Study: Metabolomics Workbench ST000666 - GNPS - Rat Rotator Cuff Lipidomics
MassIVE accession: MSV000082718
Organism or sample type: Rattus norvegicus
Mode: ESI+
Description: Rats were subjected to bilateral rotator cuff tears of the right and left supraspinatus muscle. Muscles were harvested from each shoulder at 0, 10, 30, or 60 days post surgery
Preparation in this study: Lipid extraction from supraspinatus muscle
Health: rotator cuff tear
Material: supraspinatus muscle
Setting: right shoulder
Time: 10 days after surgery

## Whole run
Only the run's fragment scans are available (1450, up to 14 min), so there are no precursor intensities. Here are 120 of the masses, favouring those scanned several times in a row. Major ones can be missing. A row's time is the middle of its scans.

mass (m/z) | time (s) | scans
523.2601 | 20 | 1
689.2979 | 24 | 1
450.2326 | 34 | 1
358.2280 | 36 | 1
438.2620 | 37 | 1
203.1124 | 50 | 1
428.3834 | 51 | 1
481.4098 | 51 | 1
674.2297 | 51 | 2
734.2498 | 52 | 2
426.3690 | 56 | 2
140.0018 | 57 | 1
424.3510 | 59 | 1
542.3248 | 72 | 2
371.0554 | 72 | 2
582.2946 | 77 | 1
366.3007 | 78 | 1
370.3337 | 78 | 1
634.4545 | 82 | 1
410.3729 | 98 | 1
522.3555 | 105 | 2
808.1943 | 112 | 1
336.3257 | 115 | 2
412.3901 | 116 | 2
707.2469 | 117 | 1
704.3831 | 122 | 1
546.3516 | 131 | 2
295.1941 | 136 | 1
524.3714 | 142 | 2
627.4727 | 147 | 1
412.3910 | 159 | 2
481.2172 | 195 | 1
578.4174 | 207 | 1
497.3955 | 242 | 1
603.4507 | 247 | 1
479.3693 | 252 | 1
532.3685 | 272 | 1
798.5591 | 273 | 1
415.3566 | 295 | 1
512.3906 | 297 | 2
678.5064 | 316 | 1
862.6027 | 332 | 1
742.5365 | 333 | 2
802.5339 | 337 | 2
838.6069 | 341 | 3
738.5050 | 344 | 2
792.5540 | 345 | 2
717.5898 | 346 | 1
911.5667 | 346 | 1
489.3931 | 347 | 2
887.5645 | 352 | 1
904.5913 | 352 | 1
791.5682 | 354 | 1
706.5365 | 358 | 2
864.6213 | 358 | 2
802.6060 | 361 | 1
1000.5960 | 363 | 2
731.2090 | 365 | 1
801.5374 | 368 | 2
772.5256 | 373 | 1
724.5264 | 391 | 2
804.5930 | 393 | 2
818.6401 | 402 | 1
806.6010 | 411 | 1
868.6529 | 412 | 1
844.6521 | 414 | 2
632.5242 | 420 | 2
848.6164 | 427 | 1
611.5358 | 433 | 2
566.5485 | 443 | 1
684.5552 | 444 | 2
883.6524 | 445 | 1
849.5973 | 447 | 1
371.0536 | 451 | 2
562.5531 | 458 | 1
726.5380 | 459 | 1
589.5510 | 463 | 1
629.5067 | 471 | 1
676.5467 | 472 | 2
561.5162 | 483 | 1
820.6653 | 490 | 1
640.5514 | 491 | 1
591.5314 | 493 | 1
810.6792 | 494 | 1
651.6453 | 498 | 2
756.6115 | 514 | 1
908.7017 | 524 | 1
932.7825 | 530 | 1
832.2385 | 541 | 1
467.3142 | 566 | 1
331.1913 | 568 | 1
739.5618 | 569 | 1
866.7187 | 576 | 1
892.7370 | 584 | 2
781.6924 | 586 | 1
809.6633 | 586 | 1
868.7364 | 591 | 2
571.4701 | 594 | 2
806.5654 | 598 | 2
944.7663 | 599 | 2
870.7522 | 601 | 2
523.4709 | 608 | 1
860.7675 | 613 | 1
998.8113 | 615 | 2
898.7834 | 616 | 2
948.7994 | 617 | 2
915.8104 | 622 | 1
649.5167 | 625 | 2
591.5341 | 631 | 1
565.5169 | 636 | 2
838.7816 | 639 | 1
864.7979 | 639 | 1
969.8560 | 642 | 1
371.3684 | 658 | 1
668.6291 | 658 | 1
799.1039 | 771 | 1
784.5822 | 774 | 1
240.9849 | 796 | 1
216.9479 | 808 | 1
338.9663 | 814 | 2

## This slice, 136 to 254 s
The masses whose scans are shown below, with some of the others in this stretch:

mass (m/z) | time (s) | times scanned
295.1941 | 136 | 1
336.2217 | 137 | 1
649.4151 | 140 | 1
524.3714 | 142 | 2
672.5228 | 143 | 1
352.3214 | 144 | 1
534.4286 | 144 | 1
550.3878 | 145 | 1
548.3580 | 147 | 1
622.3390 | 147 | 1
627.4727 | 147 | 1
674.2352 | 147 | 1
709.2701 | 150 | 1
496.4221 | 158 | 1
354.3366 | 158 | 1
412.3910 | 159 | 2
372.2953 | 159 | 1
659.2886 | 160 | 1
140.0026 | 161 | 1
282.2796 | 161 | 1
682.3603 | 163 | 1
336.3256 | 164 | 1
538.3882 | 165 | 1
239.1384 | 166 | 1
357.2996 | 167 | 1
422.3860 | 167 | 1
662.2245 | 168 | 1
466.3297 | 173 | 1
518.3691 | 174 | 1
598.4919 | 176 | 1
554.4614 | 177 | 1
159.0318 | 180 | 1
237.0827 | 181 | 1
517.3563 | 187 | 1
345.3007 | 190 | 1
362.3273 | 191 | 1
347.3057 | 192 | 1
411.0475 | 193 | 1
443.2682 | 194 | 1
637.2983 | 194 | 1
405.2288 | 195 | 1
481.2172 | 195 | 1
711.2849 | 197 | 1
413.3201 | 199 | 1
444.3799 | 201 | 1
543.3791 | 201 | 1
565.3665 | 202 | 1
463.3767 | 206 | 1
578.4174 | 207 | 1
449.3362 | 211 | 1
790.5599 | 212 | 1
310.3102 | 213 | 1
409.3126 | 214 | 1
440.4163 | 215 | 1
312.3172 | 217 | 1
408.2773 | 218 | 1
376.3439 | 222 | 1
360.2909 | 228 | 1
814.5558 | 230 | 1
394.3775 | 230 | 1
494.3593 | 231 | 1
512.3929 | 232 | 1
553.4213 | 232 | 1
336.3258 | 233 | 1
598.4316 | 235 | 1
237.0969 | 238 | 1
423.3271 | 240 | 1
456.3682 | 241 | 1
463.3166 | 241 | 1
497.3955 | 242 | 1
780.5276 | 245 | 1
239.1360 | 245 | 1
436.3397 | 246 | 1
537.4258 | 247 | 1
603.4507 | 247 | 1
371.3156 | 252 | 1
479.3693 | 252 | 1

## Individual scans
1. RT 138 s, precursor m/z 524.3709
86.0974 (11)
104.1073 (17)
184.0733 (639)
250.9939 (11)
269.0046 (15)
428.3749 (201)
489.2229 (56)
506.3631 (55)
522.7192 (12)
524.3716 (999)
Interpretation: Lipid: LPC 18:0 (C26H54NO7P, [M+H]+).
Peak formulas, by exact mass: m/z 184.0733 C5H15NO4P+; m/z 428.3749 C25H50NO4+ loss of CH5O3P; m/z 506.3631 C26H53NO6P+ loss of H2O; m/z 524.3716 C26H55NO7P+ (precursor)

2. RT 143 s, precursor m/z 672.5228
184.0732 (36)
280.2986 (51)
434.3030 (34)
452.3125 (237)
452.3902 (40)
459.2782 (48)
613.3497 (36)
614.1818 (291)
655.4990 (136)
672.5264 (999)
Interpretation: Tentative composition C34H74NO11+. The call may need more than this one scan.

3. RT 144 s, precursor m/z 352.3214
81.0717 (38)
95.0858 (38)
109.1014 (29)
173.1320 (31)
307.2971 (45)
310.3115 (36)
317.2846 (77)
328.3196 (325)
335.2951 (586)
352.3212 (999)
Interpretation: Tentative composition C22H42NO2+.
Peak formulas, by exact mass: m/z 95.0858 C7H11+; m/z 109.1014 C8H13+; m/z 173.1320 C13H17+; m/z 310.3115 C20H40NO+ loss of C2H2O; m/z 317.2846 C22H37O+ loss of H2O + NH3; m/z 335.2951 C22H39O2+ loss of NH3; m/z 352.3212 C22H42NO2+ (precursor)

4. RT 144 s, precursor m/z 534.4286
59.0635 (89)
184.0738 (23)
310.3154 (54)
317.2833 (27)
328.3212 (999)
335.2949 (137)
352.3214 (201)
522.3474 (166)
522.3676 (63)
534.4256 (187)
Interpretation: Ranked ion formulas (unconfirmed): C36H56NO2+ 0.69. Under C36H56NO2+: peaks explained: 352.3214 C22H42NO2+, 335.2949 C22H39O2+, 328.3212 C20H42NO2+.

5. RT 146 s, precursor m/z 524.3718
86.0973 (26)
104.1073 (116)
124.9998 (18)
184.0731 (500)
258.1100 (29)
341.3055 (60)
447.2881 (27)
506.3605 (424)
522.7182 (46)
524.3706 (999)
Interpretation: Level 3: LPC 18:0 | C26H54NO7P | [M+H]+.
Peak formulas, by exact mass: m/z 86.0973 C5H12N+; m/z 104.1073 C5H14NO+; m/z 184.0731 C5H15NO4P+; m/z 258.1100 C8H21NO6P+; m/z 341.3055 C21H41O3+ loss of C5H14NO4P; m/z 447.2881 C23H44O6P+; m/z 506.3605 C26H53NO6P+ loss of H2O; m/z 524.3706 C26H55NO7P+ (precursor)

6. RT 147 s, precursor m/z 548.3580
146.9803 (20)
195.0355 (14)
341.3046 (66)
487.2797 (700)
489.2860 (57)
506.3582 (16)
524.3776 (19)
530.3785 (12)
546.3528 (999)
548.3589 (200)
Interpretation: Tentatively the lipid LPC 18:0 or its isomer PC O-18:0 (C26H54NO7P, [M+Na]+). The selected precursor is its M+2 isotope peak.

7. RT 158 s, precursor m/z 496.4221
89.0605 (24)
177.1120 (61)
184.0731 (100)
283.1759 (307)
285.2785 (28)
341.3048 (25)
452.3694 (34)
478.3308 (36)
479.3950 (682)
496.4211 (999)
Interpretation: C26H58NO7+; most likely C26H54O7 as [M+NH4]+. No structure assigned. Likely class: Organooxygen compounds.
Peak formulas, by exact mass: m/z 283.1759 C12H27O7+; m/z 479.3950 C26H55O7+ loss of NH3; m/z 496.4211 C26H58NO7+ (precursor)

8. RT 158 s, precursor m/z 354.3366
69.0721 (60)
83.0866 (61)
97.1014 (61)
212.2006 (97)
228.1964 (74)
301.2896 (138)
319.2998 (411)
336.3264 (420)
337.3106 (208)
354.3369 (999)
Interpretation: The ion is C22H44NO2+.
Peak formulas, by exact mass: m/z 83.0866 C6H11+; m/z 97.1014 C7H13+; m/z 212.2006 C13H26NO+ loss of C9H18O; m/z 228.1964 C13H26NO2+ loss of C9H18; m/z 301.2896 C22H37+ loss of 2 H2O + NH3; m/z 319.2998 C22H39O+ loss of H2O + NH3; m/z 336.3264 C22H42NO+ loss of H2O; m/z 337.3106 C22H41O2+ loss of NH3; m/z 354.3369 C22H44NO2+ (precursor)

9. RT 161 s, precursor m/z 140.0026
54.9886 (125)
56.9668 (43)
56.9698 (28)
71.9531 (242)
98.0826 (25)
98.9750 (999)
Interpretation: Reads as inorganic or metal-containing ion.

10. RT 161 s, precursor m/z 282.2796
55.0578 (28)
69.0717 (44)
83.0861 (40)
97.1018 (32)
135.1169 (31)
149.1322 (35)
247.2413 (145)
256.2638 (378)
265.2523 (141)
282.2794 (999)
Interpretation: The ion is C18H36NO+.
Peak formulas, by exact mass: m/z 83.0861 C6H11+ loss of C12H25NO; m/z 97.1018 C7H13+ loss of C11H23NO; m/z 135.1169 C10H15+; m/z 149.1322 C11H17+; m/z 247.2413 C18H31+ loss of H2O + NH3; m/z 256.2638 C16H34NO+ loss of C2H2; m/z 265.2523 C18H33O+ loss of NH3; m/z 282.2794 C18H36NO+ (precursor)

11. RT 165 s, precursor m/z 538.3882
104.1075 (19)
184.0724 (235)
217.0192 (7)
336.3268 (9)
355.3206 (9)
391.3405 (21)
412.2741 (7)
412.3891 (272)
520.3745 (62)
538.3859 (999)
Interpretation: Lipid: LPC 19:0 (C27H56NO7P, [M+H]+).
Peak formulas, by exact mass: m/z 104.1075 C5H14NO+; m/z 184.0724 C5H15NO4P+; m/z 520.3745 C27H55NO6P+ loss of H2O; m/z 538.3859 C27H57NO7P+ (precursor)

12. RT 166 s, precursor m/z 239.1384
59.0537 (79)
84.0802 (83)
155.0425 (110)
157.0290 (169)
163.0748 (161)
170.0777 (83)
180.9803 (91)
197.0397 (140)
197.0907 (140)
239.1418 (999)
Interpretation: Fragments with one fitting formula: 84.0802 C5H10N+. Possible markers: 84.0802 (lysine or pipecolate immonium).

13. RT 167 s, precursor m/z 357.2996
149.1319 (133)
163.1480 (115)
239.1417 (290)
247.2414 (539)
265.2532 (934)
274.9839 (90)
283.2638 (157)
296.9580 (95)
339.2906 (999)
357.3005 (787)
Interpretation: The ion is C21H41O4+. Likely class: Glycerolipids.
Peak formulas, by exact mass: m/z 149.1319 C11H17+; m/z 163.1480 C12H19+; m/z 247.2414 C18H31+; m/z 265.2532 C18H33O+ loss of C3H8O3; m/z 283.2638 C18H35O2+ loss of C3H6O2; m/z 339.2906 C21H39O3+ loss of H2O; m/z 357.3005 C21H41O4+ (precursor)

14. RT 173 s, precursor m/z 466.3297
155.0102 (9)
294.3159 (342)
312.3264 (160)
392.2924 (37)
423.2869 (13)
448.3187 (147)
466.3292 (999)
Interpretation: C23H49NO6P+; most likely C23H48NO6P as [M+H]+. No structure assigned. Likely class: Glycerophospholipids.
Peak formulas, by exact mass: m/z 294.3159 C20H40N+ loss of C3H9O6P; m/z 312.3264 C20H42NO+ loss of C3H7O5P; m/z 392.2924 C20H43NO4P+ loss of C3H6O2; m/z 448.3187 C23H47NO5P+ loss of H2O; m/z 466.3292 C23H49NO6P+ (precursor)

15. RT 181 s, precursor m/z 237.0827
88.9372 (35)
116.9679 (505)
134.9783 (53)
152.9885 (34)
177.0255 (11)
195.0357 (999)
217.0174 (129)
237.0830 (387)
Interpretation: Reads as inorganic or metal-containing ion.

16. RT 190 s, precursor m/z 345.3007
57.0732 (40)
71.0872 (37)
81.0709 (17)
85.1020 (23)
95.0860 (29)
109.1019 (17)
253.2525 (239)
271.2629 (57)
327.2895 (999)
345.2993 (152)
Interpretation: The ion is C20H41O4+. Likely class: Glycerolipids.
Peak formulas, by exact mass: m/z 253.2525 C17H33O+ loss of C3H8O3; m/z 271.2629 C17H35O2+ loss of C3H6O2; m/z 327.2895 C20H39O3+ loss of H2O; m/z 345.2993 C20H41O4+ (precursor)

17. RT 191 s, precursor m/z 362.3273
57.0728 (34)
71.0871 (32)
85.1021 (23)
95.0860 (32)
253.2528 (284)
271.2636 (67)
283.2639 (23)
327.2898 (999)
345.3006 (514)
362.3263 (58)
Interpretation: Probably MG 17:0, C20H40O4, as [M+NH4]+.
Peak formulas, by exact mass: m/z 253.2528 C17H33O+; m/z 271.2636 C17H35O2+ loss of C3H9NO2; m/z 327.2898 C20H39O3+ loss of H2O + NH3; m/z 345.3006 C20H41O4+ loss of NH3; m/z 362.3263 C20H44NO4+ (precursor)

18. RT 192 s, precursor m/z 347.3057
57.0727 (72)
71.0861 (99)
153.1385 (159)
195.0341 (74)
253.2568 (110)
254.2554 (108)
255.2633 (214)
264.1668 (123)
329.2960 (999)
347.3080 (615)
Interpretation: The ion is C20H41O4+. The selected precursor is its M+2 isotope peak.

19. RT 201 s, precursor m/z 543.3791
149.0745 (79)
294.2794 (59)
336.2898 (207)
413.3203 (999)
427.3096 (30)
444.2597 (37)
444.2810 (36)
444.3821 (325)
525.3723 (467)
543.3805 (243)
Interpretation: Tentative composition C29H55N2O5S+.
Peak formulas, by exact mass: m/z 149.0745 C5H13N2OS+; m/z 294.2794 C19H36NO+; m/z 336.2898 C21H38NO2+; m/z 413.3203 C23H45N2O2S+ loss of C6H10O3; m/z 444.3821 C29H50NO2+; m/z 525.3723 C29H53N2O4S+ loss of H2O; m/z 543.3805 C29H55N2O5S+ (precursor)
Possible structures for C29H54N2O5S [M+H]+ (probability): CCCCCCCCC=CCCCCCCCC(=O)SCCNC(=O)CCNC(=O)C(O)C(C)(C)CO (in silico): 0.15; not listed: 0.85

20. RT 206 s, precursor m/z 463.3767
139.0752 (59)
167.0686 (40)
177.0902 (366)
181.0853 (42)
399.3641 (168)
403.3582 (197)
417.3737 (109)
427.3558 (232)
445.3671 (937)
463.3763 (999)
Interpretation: The ion is C29H51O4+.
Peak formulas, by exact mass: m/z 139.0752 C8H11O2+; m/z 177.0902 C11H13O2+; m/z 181.0853 C10H13O3+; m/z 399.3641 C28H47O+ loss of CH2O2 + H2O; m/z 403.3582 C27H47O2+ loss of C2H4O2; m/z 417.3737 C28H49O2+ loss of CH2O2; m/z 427.3558 C29H47O2+ loss of 2 H2O; m/z 445.3671 C29H49O3+ loss of H2O; m/z 463.3763 C29H51O4+ (precursor)

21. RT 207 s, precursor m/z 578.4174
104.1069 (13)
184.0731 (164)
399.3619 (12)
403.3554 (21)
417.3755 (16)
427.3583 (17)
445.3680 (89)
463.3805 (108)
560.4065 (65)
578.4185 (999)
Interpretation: Lipid: LPC 22:1 (C30H60NO7P, [M+H]+).
Peak formulas, by exact mass: m/z 104.1069 C5H14NO+; m/z 184.0731 C5H15NO4P+; m/z 399.3619 C28H47O+; m/z 403.3554 C27H47O2+; m/z 417.3755 C28H49O2+; m/z 427.3583 C29H47O2+; m/z 445.3680 C29H49O3+; m/z 463.3805 C29H51O4+; m/z 560.4065 C30H59NO6P+ loss of H2O; m/z 578.4185 C30H61NO7P+ (precursor)

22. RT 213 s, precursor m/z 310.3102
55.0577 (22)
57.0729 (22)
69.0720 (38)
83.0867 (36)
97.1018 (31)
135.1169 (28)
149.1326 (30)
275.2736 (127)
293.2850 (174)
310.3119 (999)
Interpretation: The ion is C20H40NO+.
Peak formulas, by exact mass: m/z 97.1018 C7H13+; m/z 135.1169 C10H15+; m/z 149.1326 C11H17+; m/z 275.2736 C20H35+ loss of H2O + NH3; m/z 293.2850 C20H37O+ loss of NH3; m/z 310.3119 C20H40NO+ (precursor)

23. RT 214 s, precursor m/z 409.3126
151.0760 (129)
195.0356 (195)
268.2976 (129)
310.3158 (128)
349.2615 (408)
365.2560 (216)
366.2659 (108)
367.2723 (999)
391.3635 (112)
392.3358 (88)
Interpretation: Unassigned.

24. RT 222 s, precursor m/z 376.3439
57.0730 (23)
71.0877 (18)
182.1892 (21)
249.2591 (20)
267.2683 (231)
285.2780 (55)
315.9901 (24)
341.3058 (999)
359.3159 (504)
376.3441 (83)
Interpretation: C21H46NO4+; most likely C21H42O4 as [M+NH4]+. No structure assigned. Likely class: Glycerolipids.
Peak formulas, by exact mass: m/z 267.2683 C18H35O+; m/z 285.2780 C18H37O2+ loss of C3H9NO2; m/z 341.3058 C21H41O3+ loss of H2O + NH3; m/z 359.3159 C21H43O4+ loss of NH3; m/z 376.3441 C21H46NO4+ (precursor)

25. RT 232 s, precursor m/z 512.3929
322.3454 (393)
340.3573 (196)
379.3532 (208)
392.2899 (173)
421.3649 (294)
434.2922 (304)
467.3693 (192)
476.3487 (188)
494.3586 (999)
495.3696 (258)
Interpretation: The ion is C29H54NO6+. This scan alone may not settle the call.
Peak formulas, by exact mass: m/z 322.3454 C22H44N+ loss of C7H10O6; m/z 340.3573 C22H46NO+ loss of C7H8O5; m/z 476.3487 C29H48O5+•; m/z 494.3586 C29H50O6+•; m/z 495.3696 C29H51O6+ loss of NH3

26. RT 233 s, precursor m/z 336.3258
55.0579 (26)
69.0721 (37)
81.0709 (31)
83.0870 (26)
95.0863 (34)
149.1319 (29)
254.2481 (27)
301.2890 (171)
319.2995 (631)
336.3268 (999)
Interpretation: The ion is C22H42NO+.
Peak formulas, by exact mass: m/z 81.0709 C6H9+; m/z 95.0863 C7H11+; m/z 149.1319 C11H17+ loss of C11H25NO; m/z 254.2481 C16H32NO+ loss of C6H10; m/z 301.2890 C22H37+ loss of H2O + NH3; m/z 319.2995 C22H39O+ loss of NH3; m/z 336.3268 C22H42NO+ (precursor)

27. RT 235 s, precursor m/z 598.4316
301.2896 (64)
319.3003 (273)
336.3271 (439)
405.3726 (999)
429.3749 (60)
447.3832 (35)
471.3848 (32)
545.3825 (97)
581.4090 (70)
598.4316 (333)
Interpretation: The ion is C33H60NO8+.
Peak formulas, by exact mass: m/z 301.2896 C22H37+; m/z 319.3003 C22H39O+; m/z 336.3271 C22H42NO+; m/z 405.3726 C27H49O2+ loss of C6H11NO6; m/z 429.3749 C29H49O2+ loss of C4H11NO6; m/z 545.3825 C33H53O6+ loss of 2 H2O + NH3; m/z 598.4316 C33H60NO8+ (precursor)

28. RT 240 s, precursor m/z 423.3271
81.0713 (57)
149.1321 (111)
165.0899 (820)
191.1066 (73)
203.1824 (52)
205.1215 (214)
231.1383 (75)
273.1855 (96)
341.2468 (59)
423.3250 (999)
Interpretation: Tentative composition C29H43O2+.

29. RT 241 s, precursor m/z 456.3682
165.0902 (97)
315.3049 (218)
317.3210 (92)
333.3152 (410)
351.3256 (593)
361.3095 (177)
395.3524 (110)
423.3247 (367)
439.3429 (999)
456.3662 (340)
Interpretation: C26H50NO5+; most likely C26H46O5 as [M+NH4]+. No structure assigned.
Peak formulas, by exact mass: m/z 165.0902 C10H13O2+; m/z 315.3049 C23H39+; m/z 317.3210 C23H41+ loss of C3H9NO5; m/z 333.3152 C23H41O+ loss of C3H9NO4; m/z 351.3256 C23H43O2+ loss of C3H7NO3; m/z 361.3095 C24H41O2+; m/z 395.3524 C25H47O3+ loss of CH3NO2; m/z 439.3429 C26H47O5+ loss of NH3; m/z 456.3662 C26H50NO5+ (precursor)
Possible structures for C26H46O5 [M+NH4]+ (probability): CCCCCCCCCCCCCCCCCC=C1CC(CO)(COC(C)=O)OC1=O: 0.46; not listed: 0.54

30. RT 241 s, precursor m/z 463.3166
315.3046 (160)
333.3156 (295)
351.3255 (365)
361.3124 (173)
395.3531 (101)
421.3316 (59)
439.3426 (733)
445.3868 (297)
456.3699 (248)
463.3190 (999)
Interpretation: Tentative composition C29H44NaO3+. Another ion of the same compound would help confirm this.

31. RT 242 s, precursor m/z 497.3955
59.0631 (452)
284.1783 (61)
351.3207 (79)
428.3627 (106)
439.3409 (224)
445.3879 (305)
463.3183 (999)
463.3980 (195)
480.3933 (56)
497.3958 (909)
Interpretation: Tentative composition C28H53N2O5+. Another ion of the same compound would help confirm this. Some main peaks are unassigned, so the spectrum may be mixed.

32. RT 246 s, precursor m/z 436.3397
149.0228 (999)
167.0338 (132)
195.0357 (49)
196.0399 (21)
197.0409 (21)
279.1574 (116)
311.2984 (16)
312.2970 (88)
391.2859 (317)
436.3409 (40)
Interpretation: C26H46NO4+; most likely C26H42O4 as [M+NH4]+. No structure assigned. Likely class: Benzene and substituted derivatives. This scan alone may not settle the call.
Peak formulas, by exact mass: m/z 149.0228 C8H5O3+; m/z 167.0338 C8H7O4+; m/z 391.2859 C24H39O4+ loss of C2H7N; m/z 436.3409 C26H46NO4+ (precursor)

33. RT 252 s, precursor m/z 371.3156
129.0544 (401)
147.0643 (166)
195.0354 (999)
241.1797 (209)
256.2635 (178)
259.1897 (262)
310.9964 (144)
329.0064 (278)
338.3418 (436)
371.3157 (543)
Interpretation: The ion is C22H43O4+. This scan alone may not settle the call.

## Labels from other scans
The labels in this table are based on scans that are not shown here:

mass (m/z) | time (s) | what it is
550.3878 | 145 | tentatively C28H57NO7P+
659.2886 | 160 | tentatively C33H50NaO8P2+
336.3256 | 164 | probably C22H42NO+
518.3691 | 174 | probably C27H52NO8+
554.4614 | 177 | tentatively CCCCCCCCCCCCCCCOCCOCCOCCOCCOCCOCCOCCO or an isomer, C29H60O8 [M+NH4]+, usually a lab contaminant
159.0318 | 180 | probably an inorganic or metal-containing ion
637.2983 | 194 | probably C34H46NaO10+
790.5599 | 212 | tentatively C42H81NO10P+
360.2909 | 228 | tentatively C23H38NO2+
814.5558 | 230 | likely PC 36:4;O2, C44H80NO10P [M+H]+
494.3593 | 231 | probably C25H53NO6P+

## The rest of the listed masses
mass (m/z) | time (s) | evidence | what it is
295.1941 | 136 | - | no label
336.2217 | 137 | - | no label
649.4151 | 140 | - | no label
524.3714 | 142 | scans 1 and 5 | LPC 18:0, C26H54NO7P [M+H]+
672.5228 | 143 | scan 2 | tentatively C34H74NO11+
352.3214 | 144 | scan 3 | tentatively C22H42NO2+
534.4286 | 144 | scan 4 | no label
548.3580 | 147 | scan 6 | perhaps an isotope peak of C26H54NNaO7P+
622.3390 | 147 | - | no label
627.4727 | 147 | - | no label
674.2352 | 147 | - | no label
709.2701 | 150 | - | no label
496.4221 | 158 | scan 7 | probably C26H54O7 [M+NH4]+
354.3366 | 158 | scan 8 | C22H44NO2+
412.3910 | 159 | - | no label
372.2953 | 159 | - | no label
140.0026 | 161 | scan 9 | probably an inorganic or metal-containing ion
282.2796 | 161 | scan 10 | C18H36NO+
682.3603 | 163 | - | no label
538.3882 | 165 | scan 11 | LPC 19:0, C27H56NO7P [M+H]+
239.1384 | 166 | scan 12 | no label
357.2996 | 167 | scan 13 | C21H41O4+
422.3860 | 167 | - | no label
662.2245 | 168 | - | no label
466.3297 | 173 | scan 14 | probably C23H48NO6P [M+H]+
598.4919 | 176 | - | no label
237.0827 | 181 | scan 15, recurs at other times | probably an inorganic or metal-containing ion (perhaps background, or a peak's tail)
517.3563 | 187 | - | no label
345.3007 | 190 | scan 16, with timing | probably [M+H]+ of the molecule that gives 362.3273 (likely MG 17:0)
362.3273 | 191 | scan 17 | likely MG 17:0, C20H40O4 [M+NH4]+
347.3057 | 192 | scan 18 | perhaps an isotope peak of C20H41O4+
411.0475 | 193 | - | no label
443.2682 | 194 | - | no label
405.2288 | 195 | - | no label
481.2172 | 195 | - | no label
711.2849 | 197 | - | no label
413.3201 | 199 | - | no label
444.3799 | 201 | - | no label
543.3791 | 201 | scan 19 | tentatively C29H55N2O5S+
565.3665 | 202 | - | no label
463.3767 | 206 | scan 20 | C29H51O4+
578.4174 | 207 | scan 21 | LPC 22:1, C30H60NO7P [M+H]+
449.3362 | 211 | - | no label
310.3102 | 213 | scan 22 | C20H40NO+
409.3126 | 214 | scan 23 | no label
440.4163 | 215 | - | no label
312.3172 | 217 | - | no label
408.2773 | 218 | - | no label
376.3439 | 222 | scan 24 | probably C21H42O4 [M+NH4]+
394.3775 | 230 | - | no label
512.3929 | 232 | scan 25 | probably C29H54NO6+
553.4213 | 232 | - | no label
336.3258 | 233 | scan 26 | C22H42NO+
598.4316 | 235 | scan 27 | C33H60NO8+
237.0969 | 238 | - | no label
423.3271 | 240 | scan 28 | tentatively C29H43O2+
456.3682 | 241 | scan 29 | probably C26H46O5 [M+NH4]+
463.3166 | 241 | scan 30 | tentatively C29H44NaO3+
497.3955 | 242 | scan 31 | tentatively C28H53N2O5+ (the spectrum may be mixed)
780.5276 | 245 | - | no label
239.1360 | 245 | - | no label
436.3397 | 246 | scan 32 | probably C26H42O4 [M+NH4]+
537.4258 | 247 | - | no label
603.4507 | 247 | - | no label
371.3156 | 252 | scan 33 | probably C22H43O4+
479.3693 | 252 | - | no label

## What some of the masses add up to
- At 191 s, 2 masses probably come from one molecule, likely MG 17:0 (C20H40O4): 362.3273 [M+NH4]+ and 345.3007 [M+H]+.